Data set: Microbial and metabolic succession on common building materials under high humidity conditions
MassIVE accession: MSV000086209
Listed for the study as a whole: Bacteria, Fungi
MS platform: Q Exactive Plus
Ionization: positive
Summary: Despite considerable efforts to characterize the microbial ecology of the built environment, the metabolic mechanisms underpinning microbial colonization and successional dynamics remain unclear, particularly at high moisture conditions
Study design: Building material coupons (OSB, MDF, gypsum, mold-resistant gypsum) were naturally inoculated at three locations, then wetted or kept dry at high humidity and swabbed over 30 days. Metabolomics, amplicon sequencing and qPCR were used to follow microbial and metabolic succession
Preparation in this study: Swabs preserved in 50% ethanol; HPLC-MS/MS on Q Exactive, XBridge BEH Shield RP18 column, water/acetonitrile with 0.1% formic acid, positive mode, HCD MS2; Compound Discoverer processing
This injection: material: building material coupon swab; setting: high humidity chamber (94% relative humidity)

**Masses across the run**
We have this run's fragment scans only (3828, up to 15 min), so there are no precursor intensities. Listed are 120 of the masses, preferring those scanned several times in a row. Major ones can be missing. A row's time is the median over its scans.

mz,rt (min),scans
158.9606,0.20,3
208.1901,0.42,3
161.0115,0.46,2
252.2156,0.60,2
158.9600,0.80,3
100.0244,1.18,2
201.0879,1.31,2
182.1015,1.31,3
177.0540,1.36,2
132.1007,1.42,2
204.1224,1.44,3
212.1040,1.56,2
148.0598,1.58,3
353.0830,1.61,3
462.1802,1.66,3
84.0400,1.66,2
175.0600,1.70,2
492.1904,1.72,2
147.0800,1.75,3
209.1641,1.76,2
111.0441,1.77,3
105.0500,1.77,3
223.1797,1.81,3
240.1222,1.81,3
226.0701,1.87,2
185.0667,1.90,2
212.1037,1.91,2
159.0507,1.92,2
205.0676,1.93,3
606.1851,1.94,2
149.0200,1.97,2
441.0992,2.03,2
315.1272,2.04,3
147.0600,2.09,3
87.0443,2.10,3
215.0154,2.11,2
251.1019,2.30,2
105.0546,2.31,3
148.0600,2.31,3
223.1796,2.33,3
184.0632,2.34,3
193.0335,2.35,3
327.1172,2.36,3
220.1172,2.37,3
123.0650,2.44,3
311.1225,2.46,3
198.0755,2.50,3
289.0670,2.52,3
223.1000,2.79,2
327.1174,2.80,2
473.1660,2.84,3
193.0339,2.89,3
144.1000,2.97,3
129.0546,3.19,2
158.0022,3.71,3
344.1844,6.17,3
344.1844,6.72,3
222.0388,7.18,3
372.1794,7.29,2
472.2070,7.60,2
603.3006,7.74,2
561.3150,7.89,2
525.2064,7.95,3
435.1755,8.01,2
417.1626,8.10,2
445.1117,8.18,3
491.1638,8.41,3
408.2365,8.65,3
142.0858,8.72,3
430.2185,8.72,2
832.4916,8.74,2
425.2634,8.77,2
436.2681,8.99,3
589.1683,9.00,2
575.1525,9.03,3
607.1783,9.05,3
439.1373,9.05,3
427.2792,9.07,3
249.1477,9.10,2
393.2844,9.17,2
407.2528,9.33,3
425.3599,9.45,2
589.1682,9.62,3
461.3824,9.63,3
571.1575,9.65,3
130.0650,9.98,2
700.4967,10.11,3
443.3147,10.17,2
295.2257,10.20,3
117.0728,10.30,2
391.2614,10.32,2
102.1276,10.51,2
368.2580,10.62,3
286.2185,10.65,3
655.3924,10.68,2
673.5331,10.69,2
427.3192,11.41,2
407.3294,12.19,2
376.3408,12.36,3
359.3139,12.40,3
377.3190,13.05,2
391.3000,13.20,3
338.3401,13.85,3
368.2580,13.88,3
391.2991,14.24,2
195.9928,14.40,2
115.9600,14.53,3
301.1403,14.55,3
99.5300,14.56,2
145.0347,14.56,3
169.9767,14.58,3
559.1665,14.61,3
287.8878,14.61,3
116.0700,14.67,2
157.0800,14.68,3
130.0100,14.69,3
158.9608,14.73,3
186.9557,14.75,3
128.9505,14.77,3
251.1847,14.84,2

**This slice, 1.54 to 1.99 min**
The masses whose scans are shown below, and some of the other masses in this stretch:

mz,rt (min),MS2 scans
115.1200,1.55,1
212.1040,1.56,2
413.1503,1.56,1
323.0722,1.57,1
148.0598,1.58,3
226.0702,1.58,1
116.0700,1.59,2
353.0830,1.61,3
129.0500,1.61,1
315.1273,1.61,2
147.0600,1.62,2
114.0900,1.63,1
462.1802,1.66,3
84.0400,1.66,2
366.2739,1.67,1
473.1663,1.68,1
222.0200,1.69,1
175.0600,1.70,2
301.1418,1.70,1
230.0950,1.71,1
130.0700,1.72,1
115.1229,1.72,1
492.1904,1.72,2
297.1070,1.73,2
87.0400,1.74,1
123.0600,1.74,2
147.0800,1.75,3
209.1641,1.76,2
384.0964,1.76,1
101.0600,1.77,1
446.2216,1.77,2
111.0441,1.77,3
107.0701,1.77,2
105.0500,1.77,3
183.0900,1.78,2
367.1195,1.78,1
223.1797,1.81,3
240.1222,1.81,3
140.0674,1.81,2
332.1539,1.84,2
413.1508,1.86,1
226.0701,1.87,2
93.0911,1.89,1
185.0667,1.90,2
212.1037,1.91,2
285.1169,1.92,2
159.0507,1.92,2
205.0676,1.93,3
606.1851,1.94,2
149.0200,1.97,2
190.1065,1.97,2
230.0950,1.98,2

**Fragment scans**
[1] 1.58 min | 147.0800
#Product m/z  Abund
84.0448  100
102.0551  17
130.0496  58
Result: Unknown.

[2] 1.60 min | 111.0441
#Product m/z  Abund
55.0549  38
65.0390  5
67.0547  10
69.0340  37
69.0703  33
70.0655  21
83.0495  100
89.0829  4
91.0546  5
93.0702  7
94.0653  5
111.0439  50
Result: Precursor loses CO to 83.0495, C2H2O to 69.0340, CO2 to 67.0547. Fragments with one fitting formula: 83.0495 C5H7O+, 69.0340 C4H5O+, 67.0547 C5H7+, 65.0390 C5H5+, 55.0549 C4H7+.

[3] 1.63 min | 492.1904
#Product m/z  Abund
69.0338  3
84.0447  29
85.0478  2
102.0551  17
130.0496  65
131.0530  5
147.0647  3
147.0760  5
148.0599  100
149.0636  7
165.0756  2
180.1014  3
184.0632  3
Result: Best ion formula, uncertain: C17H34NO15+. This ion alone may not settle the call. (p = 0.82).
Peaks:
m/z 148.0599 C5H10NO4+
m/z 130.0496 C5H8NO3+
m/z 102.0551 C4H8NO2+
m/z 84.0447 C4H6NO+

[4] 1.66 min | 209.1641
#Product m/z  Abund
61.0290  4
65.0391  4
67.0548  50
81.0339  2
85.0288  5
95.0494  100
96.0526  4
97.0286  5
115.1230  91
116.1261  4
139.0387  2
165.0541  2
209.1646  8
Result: Ion C12H21N2O+, likely [M+H]+ of C12H20N2O; structure open. (p = 0.98).
Peaks:
m/z 209.1646 C12H21N2O+ (precursor)
m/z 115.1230 C6H15N2+ (C6H6O lost)
m/z 95.0494 C6H7O+ (C6H14N2 lost)
m/z 67.0548 C5H7+ (C7H14N2O lost)
m/z 65.0391 C5H5+ (C7H16N2O lost)
Candidates for C12H20N2O [M+H]+, with the chance of each:
0.14 1-(2,6-dimethylpiperazin-1-yl)hexa-2,4-dien-1-one, CC=CC=CC(=O)N1C(C)CNCC1C
0.11 1-[(2R,5S)-2,5-dimethylpiperazin-1-yl]hexa-2,4-dien-1-one, CC=CC=CC(=O)N1CC(C)NCC1C
0.04 1-(3,5-dimethylpiperazin-1-yl)hexa-2,4-dien-1-one, CC=CC=CC(=O)N1CC(C)NC(C)C1
0.71 not listed

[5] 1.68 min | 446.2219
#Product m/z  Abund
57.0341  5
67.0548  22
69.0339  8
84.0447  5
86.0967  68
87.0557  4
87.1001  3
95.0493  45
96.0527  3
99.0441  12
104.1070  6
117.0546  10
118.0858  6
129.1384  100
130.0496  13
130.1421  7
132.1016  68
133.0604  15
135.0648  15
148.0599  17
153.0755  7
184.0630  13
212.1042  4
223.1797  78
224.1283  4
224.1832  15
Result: Fragments with one fitting formula: 130.0496 C5H8NO3+, 129.1384 C7H17N2+, 118.0858 C5H12NO2+, 117.0546 C5H9O3+, 104.1070 C5H14NO+, 99.0441 C5H7O2+, 95.0493 C6H7O+, 86.0967 C5H12N+, 84.0447 C4H6NO+, 69.0339 C4H5O+, 67.0548 C5H7+, 57.0341 C3H5O+. Often a marker: 86.0967 (leucine or isoleucine immonium); isomers are possible.

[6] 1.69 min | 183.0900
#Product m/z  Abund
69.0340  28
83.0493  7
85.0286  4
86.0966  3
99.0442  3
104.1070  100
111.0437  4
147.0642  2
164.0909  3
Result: Fragments with one fitting formula: 104.1070 C5H14NO+. Often a marker: 104.1070 (choline); isomers are possible.

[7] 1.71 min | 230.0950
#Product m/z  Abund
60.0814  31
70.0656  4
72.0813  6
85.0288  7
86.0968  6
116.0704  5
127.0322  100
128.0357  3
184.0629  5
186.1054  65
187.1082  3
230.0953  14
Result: Composition C9H16N3O2S+; not identified further. (p = 1.00). Likely class: Carboxylic acids and derivatives.
Peaks:
m/z 230.0953 C9H16N3O2S+ (precursor)
m/z 186.1054 C8H16N3S+ (CO2 lost)
m/z 127.0322 C5H7N2S+ (C4H9NO2 lost)
m/z 116.0704 C5H10NO2+ (C4H6N2S lost)
m/z 86.0968 C5H12N+ (C4H4N2O2S lost)
m/z 85.0288 C4H5O2+ (C5H11N3S lost)
m/z 72.0813 C4H10N+ (C5H6N2O2S lost)
m/z 60.0814 C3H10N+ (C6H6N2O2S lost)

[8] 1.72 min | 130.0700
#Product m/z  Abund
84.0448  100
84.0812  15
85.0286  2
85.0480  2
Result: Fragments with one fitting formula: 84.0812 C5H10N+. Often a marker: 84.0812 (lysine or pipecolate immonium); isomers are possible.

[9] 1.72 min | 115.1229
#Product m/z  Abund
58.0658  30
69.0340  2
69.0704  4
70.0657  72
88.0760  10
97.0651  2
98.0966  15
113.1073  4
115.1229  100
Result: Composition C6H15N2+; not identified further. (p = 1.00).
Peaks:
m/z 115.1229 C6H15N2+ (precursor)
m/z 98.0966 C6H12N+ (NH3 lost)
m/z 70.0657 C4H8N+ (C2H7N lost)
m/z 69.0704 C5H9+ (CH6N2 lost)
m/z 58.0658 C3H8N+ (C3H7N lost)

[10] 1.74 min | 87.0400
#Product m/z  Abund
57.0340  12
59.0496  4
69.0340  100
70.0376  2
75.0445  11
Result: Unassigned.

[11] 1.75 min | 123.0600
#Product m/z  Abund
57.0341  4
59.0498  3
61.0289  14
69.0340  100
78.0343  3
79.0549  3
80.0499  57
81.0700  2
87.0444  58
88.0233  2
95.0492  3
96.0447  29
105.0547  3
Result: Unassigned.

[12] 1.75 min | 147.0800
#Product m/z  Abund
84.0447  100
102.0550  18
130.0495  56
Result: Not annotated.

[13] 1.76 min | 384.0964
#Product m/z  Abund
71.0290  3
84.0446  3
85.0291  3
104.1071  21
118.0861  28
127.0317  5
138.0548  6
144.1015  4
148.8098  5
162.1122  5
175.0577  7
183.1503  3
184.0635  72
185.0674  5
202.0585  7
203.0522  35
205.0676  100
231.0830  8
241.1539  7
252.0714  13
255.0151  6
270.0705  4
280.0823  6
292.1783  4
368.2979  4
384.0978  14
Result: Fragments with one fitting formula: 138.0548 C7H8NO2+, 118.0861 C5H12NO2+, 104.1071 C5H14NO+. Often a marker: 104.1071 (choline); isomers are possible.

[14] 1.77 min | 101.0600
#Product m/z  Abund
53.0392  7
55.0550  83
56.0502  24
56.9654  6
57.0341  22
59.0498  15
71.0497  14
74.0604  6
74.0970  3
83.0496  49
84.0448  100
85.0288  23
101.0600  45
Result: Ion C5H9O2+, likely [M+H]+ of C5H8O2; structure open. (p = 0.87).
Peaks:
m/z 101.0600 C5H9O2+ (precursor)
m/z 85.0288 C4H5O2+ (CH4 lost)
m/z 83.0496 C5H7O+ (H2O lost)
m/z 71.0497 C4H7O+ (CH2O lost)
m/z 59.0498 C3H7O+ (C2H2O lost)
m/z 57.0341 C3H5O+ (C2H4O lost)
m/z 55.0550 C4H7+ (CH2O2 lost)
m/z 53.0392 C4H5+ (CH4O2 lost)
Candidates for C5H8O2 [M+H]+, with the chance of each:
0.07 Glutaraldehyde, O=CCCCC=O
0.05 Gamma-Valerolactone, CC1CCC(=O)O1
0.04 5-valerolactone, O=C1CCCCO1
0.04 4-pentenoic acid, C=CCCC(=O)O
0.80 not listed

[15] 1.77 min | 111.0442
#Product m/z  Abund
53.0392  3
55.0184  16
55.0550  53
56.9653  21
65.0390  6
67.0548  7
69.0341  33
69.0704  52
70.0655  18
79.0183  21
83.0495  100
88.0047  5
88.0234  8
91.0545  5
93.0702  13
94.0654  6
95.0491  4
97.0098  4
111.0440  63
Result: Precursor loses CO to 83.0495, CH4O to 79.0183, C2H2O to 69.0341. Fragments with one fitting formula: 83.0495 C5H7O+, 79.0183 C5H3O+, 69.0341 C4H5O+, 67.0548 C5H7+, 65.0390 C5H5+, 55.0550 C4H7+, 55.0184 C3H3O+.

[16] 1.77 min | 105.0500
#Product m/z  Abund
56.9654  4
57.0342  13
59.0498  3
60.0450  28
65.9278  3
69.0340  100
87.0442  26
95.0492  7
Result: Unassigned.

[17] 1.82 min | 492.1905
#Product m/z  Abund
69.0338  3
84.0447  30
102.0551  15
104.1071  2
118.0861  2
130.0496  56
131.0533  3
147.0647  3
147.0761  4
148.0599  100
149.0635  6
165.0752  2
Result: Fragments with one fitting formula: 130.0496 C5H8NO3+, 102.0551 C4H8NO2+, 84.0447 C4H6NO+. Often a marker: 84.0447 (glutamate or glutamine fragment); isomers are possible.

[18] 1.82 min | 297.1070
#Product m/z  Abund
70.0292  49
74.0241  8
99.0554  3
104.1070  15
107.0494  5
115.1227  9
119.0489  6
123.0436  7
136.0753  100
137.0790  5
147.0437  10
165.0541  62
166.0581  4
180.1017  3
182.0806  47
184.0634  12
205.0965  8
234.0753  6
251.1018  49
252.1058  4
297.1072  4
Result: [M+H]+ of C13H16N2O6; best candidate, uncertain: NC(CC(=O)NC(Cc1ccc(O)cc1)C(=O)O)C(=O)O. (p = 0.61).
Peaks:
m/z 297.1072 C13H17N2O6+ (precursor)
m/z 251.1018 C12H15N2O4+ (CH2O2 lost)
m/z 234.0753 C12H12NO4+ (CH5NO2 lost)
m/z 205.0965 C11H13N2O2+ (C2H4O4 lost)
m/z 184.0634 C11H8N2O+•
m/z 182.0806 C9H12NO3+ (C4H5NO3 lost)
m/z 165.0541 C9H9O3+ (C4H8N2O3 lost)
m/z 147.0437 C9H7O2+ (C4H10N2O4 lost)
m/z 136.0753 C8H10NO+ (C5H7NO5 lost)
m/z 123.0436 C7H7O2+ (C6H10N2O4 lost)
m/z 119.0489 C8H7O+ (C5H10N2O5 lost)
m/z 107.0494 C7H7O+ (C6H10N2O5 lost)
m/z 74.0241 C2H4NO2+
m/z 70.0292 C3H4NO+
Candidates for C13H16N2O6 [M+H]+, with the chance of each:
0.61 NC(CC(=O)NC(Cc1ccc(O)cc1)C(=O)O)C(=O)O
0.09 Aspartyltyrosine, NC(CC(=O)O)C(=O)NC(Cc1ccc(O)cc1)C(=O)O
0.30 not listed

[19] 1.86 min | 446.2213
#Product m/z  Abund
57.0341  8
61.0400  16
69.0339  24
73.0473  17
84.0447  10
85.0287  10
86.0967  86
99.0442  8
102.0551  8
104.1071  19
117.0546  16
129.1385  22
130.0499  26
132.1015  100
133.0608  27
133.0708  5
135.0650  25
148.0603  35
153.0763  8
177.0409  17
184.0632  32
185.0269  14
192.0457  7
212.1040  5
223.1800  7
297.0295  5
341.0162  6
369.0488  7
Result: Fragments with one fitting formula: 130.0499 C5H8NO3+, 129.1385 C7H17N2+, 117.0546 C5H9O3+, 104.1071 C5H14NO+, 102.0551 C4H8NO2+, 99.0442 C5H7O2+, 86.0967 C5H12N+, 85.0287 C4H5O2+, 84.0447 C4H6NO+, 69.0339 C4H5O+, 57.0341 C3H5O+. Often a marker: 104.1071 (choline), 86.0967 (leucine or isoleucine immonium); isomers are possible.

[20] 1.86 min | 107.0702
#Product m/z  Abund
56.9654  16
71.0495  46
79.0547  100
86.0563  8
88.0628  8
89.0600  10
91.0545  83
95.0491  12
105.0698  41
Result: Composition C4H11O3+; not identified further. Some main peaks are unassigned, so the spectrum may be mixed.

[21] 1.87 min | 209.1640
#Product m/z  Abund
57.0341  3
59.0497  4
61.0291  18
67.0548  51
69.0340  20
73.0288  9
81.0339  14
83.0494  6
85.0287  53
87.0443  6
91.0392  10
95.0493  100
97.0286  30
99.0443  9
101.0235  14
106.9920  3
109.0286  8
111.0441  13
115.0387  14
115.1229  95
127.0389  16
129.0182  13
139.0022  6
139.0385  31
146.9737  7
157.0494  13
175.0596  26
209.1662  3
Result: Ion C12H21N2O+, likely [M+H]+ of C12H20N2O; structure open. (p = 0.94).
Peaks:
m/z 209.1662 C12H21N2O+ (precursor)
m/z 115.1229 C6H15N2+ (C6H6O lost)
m/z 95.0493 C6H7O+ (C6H14N2 lost)
m/z 83.0494 C5H7O+ (C7H14N2 lost)
m/z 81.0339 C5H5O+ (C7H16N2 lost)
m/z 69.0340 C4H5O+ (C8H16N2 lost)
m/z 67.0548 C5H7+ (C7H14N2O lost)
Candidates for C12H20N2O [M+H]+, with the chance of each:
0.09 1-[(2R,5S)-2,5-dimethylpiperazin-1-yl]hexa-2,4-dien-1-one, CC=CC=CC(=O)N1CC(C)NCC1C
0.08 1-(2,6-dimethylpiperazin-1-yl)hexa-2,4-dien-1-one, CC=CC=CC(=O)N1C(C)CNCC1C
0.83 not listed

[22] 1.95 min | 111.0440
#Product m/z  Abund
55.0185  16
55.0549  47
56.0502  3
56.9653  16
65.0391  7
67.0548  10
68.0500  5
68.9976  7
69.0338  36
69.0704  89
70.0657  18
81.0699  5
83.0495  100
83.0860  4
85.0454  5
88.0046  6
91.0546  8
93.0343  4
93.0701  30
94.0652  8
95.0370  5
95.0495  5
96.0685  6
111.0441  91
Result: Precursor loses CO to 83.0495, C2H2O to 69.0338. Fragments with one fitting formula: 95.0495 C6H7O+, 83.0495 C5H7O+, 69.0338 C4H5O+, 67.0548 C5H7+, 65.0391 C5H5+, 55.0549 C4H7+, 55.0185 C3H3O+.

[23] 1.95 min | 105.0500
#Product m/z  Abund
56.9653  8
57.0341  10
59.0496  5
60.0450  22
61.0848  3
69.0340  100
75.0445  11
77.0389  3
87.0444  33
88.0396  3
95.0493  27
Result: Unassigned.

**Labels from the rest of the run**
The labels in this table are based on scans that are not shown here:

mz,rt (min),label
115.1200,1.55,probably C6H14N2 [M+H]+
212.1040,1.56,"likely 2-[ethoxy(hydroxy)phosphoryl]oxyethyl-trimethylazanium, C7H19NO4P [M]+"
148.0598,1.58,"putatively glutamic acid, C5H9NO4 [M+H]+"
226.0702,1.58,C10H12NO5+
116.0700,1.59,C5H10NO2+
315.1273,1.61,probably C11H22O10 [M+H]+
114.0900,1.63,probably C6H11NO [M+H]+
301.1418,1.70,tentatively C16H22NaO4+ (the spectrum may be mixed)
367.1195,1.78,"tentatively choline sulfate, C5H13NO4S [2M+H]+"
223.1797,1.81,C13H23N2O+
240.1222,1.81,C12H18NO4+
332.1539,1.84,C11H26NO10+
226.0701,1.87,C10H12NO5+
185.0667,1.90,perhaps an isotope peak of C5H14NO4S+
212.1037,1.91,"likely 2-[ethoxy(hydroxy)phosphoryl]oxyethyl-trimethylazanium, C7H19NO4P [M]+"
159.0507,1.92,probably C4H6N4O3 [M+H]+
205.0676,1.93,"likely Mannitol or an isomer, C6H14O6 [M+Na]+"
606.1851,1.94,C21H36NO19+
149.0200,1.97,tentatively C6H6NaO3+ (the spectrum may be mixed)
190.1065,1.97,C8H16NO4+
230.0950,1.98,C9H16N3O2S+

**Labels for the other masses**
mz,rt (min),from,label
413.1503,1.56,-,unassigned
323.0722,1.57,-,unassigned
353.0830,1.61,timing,probably [M+K]+ of the molecule that gives 315.1273 (C11H22O10)
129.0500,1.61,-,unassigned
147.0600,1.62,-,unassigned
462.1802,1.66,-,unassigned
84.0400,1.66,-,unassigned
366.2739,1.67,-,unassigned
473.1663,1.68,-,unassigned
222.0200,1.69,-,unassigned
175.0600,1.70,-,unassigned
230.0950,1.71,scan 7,C9H16N3O2S+
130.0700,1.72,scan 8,unassigned
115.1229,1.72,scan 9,C6H15N2+
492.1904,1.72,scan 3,tentatively C17H34NO15+
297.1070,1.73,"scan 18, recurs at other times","tentatively NC(CC(=O)NC(Cc1ccc(O)cc1)C(=O)O)C(=O)O, C13H16N2O6 [M+H]+ (perhaps background, or a peak's tail)"
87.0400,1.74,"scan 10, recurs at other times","unassigned (perhaps background, or a peak's tail)"
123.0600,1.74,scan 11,unassigned
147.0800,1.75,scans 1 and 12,unassigned
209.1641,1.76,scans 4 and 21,probably C12H20N2O [M+H]+
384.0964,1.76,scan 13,unassigned
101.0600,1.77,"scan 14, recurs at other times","probably C5H8O2 [M+H]+ (perhaps background, or a peak's tail)"
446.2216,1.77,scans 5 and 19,unassigned
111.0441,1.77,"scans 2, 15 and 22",unassigned
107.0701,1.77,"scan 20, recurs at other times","probably C4H11O3+ (the spectrum may be mixed) (perhaps background, or a peak's tail)"
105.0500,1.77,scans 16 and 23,unassigned
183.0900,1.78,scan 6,unassigned
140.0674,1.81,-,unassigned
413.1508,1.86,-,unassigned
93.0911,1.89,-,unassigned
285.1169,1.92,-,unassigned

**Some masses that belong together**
- At 1.61 min, 2 masses probably come from one molecule, C11H22O10: 315.1273 [M+H]+ and 353.0830 [M+K]+.